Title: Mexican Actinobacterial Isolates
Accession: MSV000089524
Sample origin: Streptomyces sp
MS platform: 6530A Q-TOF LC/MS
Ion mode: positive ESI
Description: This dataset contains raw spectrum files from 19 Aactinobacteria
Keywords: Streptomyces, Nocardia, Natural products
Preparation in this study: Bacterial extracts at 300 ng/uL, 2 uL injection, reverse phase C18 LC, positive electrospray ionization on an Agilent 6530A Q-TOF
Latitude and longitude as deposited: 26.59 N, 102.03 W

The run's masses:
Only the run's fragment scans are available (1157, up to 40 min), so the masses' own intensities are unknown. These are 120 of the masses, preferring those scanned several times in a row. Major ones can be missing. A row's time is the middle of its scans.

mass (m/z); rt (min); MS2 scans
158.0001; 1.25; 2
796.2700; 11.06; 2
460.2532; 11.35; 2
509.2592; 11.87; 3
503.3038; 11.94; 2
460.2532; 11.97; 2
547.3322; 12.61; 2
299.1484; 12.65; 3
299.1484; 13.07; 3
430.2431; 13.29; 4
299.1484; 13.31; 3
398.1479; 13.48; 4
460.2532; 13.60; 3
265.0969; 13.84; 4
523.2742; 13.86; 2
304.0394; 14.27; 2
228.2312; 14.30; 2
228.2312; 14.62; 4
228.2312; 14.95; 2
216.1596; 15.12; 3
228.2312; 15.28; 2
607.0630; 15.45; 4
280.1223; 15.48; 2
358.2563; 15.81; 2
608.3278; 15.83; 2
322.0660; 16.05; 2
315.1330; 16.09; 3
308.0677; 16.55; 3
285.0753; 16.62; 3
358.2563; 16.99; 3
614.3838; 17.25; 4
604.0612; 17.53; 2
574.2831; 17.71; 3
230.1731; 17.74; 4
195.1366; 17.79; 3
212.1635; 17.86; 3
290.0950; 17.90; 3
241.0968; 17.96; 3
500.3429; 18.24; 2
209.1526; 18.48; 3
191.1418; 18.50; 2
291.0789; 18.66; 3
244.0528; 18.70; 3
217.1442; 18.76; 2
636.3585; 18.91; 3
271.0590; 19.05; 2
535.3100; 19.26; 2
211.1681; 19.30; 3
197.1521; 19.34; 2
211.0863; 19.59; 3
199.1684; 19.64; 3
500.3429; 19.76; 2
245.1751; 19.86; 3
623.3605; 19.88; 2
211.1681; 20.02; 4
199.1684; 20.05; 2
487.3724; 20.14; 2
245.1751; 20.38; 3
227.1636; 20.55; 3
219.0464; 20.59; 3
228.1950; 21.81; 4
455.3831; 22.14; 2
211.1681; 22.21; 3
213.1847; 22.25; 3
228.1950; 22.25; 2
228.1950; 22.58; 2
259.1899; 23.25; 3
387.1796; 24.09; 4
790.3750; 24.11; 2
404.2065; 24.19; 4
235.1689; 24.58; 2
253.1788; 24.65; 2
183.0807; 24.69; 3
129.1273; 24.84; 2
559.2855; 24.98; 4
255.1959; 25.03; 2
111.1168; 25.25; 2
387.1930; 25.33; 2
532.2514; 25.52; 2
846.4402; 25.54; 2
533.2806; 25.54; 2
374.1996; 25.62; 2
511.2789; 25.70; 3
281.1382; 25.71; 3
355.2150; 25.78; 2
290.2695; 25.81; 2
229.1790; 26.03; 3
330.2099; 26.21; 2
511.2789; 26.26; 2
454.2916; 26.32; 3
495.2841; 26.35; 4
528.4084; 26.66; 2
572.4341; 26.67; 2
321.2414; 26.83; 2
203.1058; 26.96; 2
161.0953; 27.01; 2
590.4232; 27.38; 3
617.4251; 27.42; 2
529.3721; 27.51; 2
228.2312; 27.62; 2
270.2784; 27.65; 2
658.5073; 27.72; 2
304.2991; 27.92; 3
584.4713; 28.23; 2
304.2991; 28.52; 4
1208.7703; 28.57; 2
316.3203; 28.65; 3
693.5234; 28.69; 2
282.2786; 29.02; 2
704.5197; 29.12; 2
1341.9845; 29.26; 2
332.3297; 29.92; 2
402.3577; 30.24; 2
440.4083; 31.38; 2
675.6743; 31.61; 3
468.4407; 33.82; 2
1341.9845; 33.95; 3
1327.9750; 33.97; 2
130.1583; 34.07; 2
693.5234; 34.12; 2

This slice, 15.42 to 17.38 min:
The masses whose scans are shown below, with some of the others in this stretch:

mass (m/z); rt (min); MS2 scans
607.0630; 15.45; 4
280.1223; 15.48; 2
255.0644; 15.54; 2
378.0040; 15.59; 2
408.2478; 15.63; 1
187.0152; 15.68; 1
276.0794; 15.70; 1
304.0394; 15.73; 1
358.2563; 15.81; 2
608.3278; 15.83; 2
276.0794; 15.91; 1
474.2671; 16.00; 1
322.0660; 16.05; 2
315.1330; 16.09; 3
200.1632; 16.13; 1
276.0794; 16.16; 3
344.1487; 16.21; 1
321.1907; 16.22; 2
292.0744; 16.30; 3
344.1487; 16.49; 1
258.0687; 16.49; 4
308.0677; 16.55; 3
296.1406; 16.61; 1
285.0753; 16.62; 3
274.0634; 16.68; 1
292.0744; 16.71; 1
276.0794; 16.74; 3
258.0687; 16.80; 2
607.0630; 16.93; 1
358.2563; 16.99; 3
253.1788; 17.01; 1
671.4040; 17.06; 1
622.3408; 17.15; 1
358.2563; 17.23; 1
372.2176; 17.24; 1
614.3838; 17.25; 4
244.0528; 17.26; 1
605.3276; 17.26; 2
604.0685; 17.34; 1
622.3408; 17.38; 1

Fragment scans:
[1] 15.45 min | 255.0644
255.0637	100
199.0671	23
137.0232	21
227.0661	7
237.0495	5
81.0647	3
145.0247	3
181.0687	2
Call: Best ion formula, uncertain: C15H11O4+.

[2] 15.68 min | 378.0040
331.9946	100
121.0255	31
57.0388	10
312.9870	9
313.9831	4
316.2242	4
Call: Neutral losses: CH2O2 to 331.9946. Tentative formulas, best first: C14H8N3O8S+ 0.42.

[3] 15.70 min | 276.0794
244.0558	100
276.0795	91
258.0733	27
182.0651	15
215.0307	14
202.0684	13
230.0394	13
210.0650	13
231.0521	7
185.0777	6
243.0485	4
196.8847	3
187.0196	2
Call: [M+H]+ of C13H13N3O2S, probably Collismycin A, COc1cc(-c2ccccn2)nc(C=NO)c1SC.
Ranked candidates for C13H13N3O2S [M+H]+:
Collismycin A, COc1cc(-c2ccccn2)nc(C=NO)c1SC (87%)
other (13%)

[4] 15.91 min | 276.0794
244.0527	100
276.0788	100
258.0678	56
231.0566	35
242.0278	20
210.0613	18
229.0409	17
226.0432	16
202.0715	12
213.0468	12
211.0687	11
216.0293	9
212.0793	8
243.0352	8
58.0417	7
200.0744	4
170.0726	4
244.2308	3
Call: Neutral losses: H2O to 258.0678, CH4O to 244.0527, CH3NO to 231.0566. [M+H]+ of C13H13N3O2S; a weak lead is Collismycin A, COc1cc(-c2ccccn2)nc(C=NO)c1SC or something close to it. Class: Pyridines and derivatives.
Ranked candidates for C13H13N3O2S [M+H]+:
Collismycin A, COc1cc(-c2ccccn2)nc(C=NO)c1SC (33%)
other (67%)

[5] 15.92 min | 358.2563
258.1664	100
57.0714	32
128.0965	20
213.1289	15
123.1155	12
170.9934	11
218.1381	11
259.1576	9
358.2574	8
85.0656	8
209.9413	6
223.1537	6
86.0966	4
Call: Best ion formula, uncertain: C19H36NO5+. A better scan would help confirm this. Some main peaks are unassigned, so the spectrum may be mixed.

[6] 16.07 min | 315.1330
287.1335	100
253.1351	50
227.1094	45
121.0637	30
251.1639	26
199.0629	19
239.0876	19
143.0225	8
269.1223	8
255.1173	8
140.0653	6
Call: Best ion formula, uncertain: C17H19N2O4+. A better scan would help confirm this.

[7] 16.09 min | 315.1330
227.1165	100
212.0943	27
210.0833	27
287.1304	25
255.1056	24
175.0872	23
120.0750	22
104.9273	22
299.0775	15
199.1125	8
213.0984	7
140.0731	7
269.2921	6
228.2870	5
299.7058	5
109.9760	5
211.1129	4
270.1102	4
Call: Ion C17H19N2O4+, likely [M+H]+ of C17H18N2O4; structure open. A better scan would help confirm this.

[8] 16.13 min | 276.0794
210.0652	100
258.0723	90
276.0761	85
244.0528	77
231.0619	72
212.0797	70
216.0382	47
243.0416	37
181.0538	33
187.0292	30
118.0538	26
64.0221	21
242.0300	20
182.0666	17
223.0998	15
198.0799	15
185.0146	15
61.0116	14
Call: Neutral losses: CH4O to 244.0528, C3H9NO2 to 185.0146. [M+H]+ of C13H13N3O2S; a weak lead is Collismycin A, COc1cc(-c2ccccn2)nc(C=NO)c1SC or something close to it. Class: Pyridines and derivatives.
Ranked candidates for C13H13N3O2S [M+H]+:
Collismycin A, COc1cc(-c2ccccn2)nc(C=NO)c1SC (35%)
other (65%)

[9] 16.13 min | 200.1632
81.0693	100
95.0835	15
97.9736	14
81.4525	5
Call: Best ion formula, uncertain: C11H22NO2+.

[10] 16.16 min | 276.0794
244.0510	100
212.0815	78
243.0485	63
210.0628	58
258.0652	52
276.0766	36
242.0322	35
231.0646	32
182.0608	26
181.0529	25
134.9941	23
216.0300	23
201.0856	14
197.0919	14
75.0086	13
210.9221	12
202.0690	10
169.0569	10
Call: Neutral losses: CH4O to 244.0510. Assigned ions: 244.0510 C12H10N3OS+, 212.0815 C12H10N3O+, 202.0690 C12H12NS+, 182.0608 C12H8NO+. [M+H]+ of C13H13N3O2S; probably Collismycin A, COc1cc(-c2ccccn2)nc(C=NO)c1SC or a near isomer. Class: Pyridines and derivatives.
Ranked candidates for C13H13N3O2S [M+H]+:
Collismycin A, COc1cc(-c2ccccn2)nc(C=NO)c1SC (43%)
CSc1c(O)cc(-c2cccc(C)n2)nc1C=NO (in silico) (3%)
other (54%)

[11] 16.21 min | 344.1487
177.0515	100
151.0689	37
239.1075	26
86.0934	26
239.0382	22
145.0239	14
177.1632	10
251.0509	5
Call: The ion is C19H22NO5+. Some main peaks are unassigned, so the spectrum may be mixed.

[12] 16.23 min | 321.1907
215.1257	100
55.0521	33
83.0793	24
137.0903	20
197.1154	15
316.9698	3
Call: Ion C15H29O7+, likely [M+H]+ of C15H28O7; structure open. A better scan would help confirm this.
Ranked candidates for C15H28O7 [M+H]+:
O=C(O)CCCCCCCC(=O)OCCOCCOCCO (in silico) (10%)
O=C(CCCCCCCC(=O)OCCOCCO)OCCO (in silico) (6%)
other (84%)

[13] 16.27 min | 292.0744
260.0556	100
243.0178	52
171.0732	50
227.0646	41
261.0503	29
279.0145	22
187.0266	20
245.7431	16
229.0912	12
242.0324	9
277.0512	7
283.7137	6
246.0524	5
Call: Best ion formula, uncertain: C13H14N3O3S+. A better scan would help confirm this. Some main peaks are unassigned, so the spectrum may be mixed.

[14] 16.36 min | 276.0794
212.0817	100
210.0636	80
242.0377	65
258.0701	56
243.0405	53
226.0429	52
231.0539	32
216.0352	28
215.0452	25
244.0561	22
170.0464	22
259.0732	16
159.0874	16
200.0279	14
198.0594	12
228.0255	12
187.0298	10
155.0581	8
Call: Neutral losses: H2O to 258.0701. [M+H]+ of C13H13N3O2S; a weak lead is Collismycin A, COc1cc(-c2ccccn2)nc(C=NO)c1SC or something close to it. Class: Pyridines and derivatives.
Ranked candidates for C13H13N3O2S [M+H]+:
Collismycin A, COc1cc(-c2ccccn2)nc(C=NO)c1SC (36%)
other (64%)

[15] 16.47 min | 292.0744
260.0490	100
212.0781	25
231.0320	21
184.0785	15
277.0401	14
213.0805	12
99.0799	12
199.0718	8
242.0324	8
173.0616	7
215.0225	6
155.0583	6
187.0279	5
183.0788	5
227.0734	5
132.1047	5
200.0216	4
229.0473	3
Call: Neutral losses: CH4O to 260.0490. Tentatively Pyrisulfoxin A, COc1cc(-c2ccccn2)nc(C=NO)c1[S+](C)[O-] (C13H13N3O3S, [M+H]+). A better scan would help confirm this.
Ranked candidates for C13H13N3O3S [M+H]+:
Pyrisulfoxin A, COc1cc(-c2ccccn2)nc(C=NO)c1[S+](C)[O-] (55%)
COSc1c(OC)cc(-c2ccccn2)nc1C=NO (4%)
other (41%)

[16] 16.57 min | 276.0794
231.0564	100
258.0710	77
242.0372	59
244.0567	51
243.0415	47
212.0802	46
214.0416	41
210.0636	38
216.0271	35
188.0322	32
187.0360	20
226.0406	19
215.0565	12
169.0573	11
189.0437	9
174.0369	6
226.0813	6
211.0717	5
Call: Neutral losses: CH3NO to 231.0564. Assigned product ions: 258.0710 C13H12N3OS+, 242.0372 C12H8N3OS+, 231.0564 C12H11N2OS+. [M+H]+ of C13H13N3O2S; a weak lead is Collismycin A, COc1cc(-c2ccccn2)nc(C=NO)c1SC or something close to it. Class: Pyridines and derivatives.
Ranked candidates for C13H13N3O2S [M+H]+:
Collismycin A, COc1cc(-c2ccccn2)nc(C=NO)c1SC (36%)
other (64%)

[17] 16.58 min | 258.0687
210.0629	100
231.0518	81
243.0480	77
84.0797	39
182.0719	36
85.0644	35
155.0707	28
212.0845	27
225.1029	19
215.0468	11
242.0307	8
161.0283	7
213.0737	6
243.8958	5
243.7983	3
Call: Neutral losses: CH4S to 210.0629.

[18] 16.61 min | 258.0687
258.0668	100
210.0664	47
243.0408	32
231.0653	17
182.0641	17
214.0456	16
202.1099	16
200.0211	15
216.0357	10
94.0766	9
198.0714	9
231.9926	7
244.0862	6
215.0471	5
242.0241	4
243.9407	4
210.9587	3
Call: Neutral losses: CH4S to 210.0664. Best ion formula, uncertain: C13H12N3OS+. Another ion of the same compound would help confirm this.

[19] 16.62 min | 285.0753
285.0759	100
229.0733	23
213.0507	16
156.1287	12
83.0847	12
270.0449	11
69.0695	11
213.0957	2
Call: The ion is C16H13O5+. A better scan would help confirm this.

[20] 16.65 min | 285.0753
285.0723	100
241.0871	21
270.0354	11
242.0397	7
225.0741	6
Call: Neutral losses: CO2 to 241.0871. The ion is C16H13O5+. A better scan would help confirm this.

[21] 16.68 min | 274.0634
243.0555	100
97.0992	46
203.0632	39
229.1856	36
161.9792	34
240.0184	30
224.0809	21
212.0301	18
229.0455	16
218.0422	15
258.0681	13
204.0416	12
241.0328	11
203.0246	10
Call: Best ion formula, uncertain: C13H12N3O2S+. A better scan would help confirm this. Some main peaks are unassigned, so the spectrum may be mixed.

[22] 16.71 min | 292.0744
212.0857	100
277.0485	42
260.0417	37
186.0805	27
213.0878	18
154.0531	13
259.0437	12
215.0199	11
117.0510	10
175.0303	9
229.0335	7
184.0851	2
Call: Best ion formula, uncertain: C13H14N3O3S+. A better scan would help confirm this.

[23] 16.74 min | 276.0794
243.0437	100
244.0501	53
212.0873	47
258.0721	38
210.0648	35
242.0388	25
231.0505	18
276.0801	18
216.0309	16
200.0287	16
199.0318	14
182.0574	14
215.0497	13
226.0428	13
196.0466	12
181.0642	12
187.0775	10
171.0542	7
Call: Assigned product ions: 258.0721 C13H12N3OS+, 242.0388 C12H8N3OS+, 226.0428 C12H8N3S+, 210.0648 C12H8N3O+, 199.0318 C11H7N2S+, 171.0542 C10H7N2O+. Tentatively Collismycin A, COc1cc(-c2ccccn2)nc(C=NO)c1SC (C13H13N3O2S, [M+H]+).
Ranked candidates for C13H13N3O2S [M+H]+:
Collismycin A, COc1cc(-c2ccccn2)nc(C=NO)c1SC (63%)
other (37%)

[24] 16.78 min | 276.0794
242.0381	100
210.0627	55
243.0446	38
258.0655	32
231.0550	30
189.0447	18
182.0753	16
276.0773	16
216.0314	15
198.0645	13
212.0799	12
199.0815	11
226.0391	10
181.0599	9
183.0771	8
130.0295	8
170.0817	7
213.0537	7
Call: Neutral losses: CH3NO to 231.0550. Tentatively Collismycin A, COc1cc(-c2ccccn2)nc(C=NO)c1SC (C13H13N3O2S, [M+H]+). A better scan would help confirm this.
Ranked candidates for C13H13N3O2S [M+H]+:
Collismycin A, COc1cc(-c2ccccn2)nc(C=NO)c1SC (54%)
other (46%)

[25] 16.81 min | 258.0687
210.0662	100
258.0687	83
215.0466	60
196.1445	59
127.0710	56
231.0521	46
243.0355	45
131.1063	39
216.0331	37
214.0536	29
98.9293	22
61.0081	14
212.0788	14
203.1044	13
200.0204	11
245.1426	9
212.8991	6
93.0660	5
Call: Neutral losses: CH4S to 210.0662. Best ion formula, uncertain: C13H12N3OS+. Another ion of the same compound would help confirm this. Some main peaks are unassigned, so the spectrum may be mixed.

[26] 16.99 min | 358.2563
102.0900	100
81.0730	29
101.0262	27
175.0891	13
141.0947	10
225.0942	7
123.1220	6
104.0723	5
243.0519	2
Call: Best ion formula, uncertain: C19H36NO5+. A better scan would help confirm this.

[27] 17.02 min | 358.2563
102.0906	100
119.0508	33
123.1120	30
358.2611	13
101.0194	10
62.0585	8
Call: Best ion formula, uncertain: C19H36NO5+. A better scan would help confirm this.

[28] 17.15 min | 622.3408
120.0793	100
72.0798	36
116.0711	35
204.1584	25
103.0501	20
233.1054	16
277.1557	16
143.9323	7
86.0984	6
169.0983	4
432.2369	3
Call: Fragments with one fitting formula: 116.0711 C5H10NO2+, 72.0798 C4H10N+.

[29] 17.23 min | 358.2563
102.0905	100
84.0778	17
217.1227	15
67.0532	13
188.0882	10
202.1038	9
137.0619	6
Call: Ion C19H36NO5+, likely [M+H]+ of C19H35NO5; structure open. A better scan would help confirm this.

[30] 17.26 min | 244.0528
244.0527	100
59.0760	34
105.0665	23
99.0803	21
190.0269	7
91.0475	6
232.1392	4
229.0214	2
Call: Best ion formula, uncertain: C14H11ClNO+. A better scan would help confirm this.

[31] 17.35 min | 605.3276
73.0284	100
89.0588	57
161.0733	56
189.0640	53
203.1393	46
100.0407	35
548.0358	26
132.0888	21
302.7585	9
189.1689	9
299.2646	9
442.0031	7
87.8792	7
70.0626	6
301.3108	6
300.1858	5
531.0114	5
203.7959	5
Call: Fragments with one fitting formula: 100.0407 C4H6NO2+, 89.0588 C4H9O2+, 73.0284 C3H5O2+. Often a marker: 89.0588 (polyethylene glycol unit); isomers are possible.

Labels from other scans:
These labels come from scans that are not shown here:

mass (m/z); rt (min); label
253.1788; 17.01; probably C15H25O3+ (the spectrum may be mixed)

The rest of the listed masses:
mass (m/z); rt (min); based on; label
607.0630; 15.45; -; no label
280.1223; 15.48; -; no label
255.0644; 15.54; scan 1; tentatively C15H11O4+
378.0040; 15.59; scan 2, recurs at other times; no label (perhaps background, or a peak's tail)
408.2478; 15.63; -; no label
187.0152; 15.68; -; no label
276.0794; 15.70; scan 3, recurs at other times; likely Collismycin A, C13H13N3O2S [M+H]+ (perhaps background, or a peak's tail)
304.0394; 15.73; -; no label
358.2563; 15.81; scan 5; tentatively C19H36NO5+ (the spectrum may be mixed)
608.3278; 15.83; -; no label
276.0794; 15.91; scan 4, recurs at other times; tentatively Collismycin A or an isomer, C13H13N3O2S [M+H]+ (perhaps background, or a peak's tail)
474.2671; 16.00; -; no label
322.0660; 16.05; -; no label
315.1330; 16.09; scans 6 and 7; probably C17H18N2O4 [M+H]+
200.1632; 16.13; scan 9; tentatively C11H22NO2+
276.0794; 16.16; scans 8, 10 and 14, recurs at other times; likely Collismycin A or an isomer, C13H13N3O2S [M+H]+ (perhaps background, or a peak's tail)
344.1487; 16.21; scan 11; probably C19H22NO5+ (the spectrum may be mixed)
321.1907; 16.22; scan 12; probably C15H28O7 [M+H]+
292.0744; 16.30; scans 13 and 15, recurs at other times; tentatively Pyrisulfoxin A, C13H13N3O3S [M+H]+ (perhaps background, or a peak's tail)
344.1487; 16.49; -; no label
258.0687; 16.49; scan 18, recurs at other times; tentatively C13H12N3OS+ (perhaps background, or a peak's tail)
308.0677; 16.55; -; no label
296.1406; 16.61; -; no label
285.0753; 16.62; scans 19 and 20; probably C16H13O5+
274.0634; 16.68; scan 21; tentatively C13H12N3O2S+ (the spectrum may be mixed)
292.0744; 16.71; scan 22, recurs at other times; tentatively C13H14N3O3S+ (perhaps background, or a peak's tail)
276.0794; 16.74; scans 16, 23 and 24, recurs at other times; tentatively Collismycin A or an isomer, C13H13N3O2S [M+H]+ (perhaps background, or a peak's tail)
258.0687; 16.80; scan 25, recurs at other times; tentatively C13H12N3OS+ (the spectrum may be mixed) (perhaps background, or a peak's tail)
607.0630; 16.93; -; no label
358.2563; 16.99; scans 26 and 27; tentatively C19H36NO5+
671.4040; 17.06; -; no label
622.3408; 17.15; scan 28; no label
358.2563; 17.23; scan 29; probably C19H35NO5 [M+H]+
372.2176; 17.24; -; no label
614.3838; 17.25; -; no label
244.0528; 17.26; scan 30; tentatively C14H11ClNO+
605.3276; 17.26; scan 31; no label
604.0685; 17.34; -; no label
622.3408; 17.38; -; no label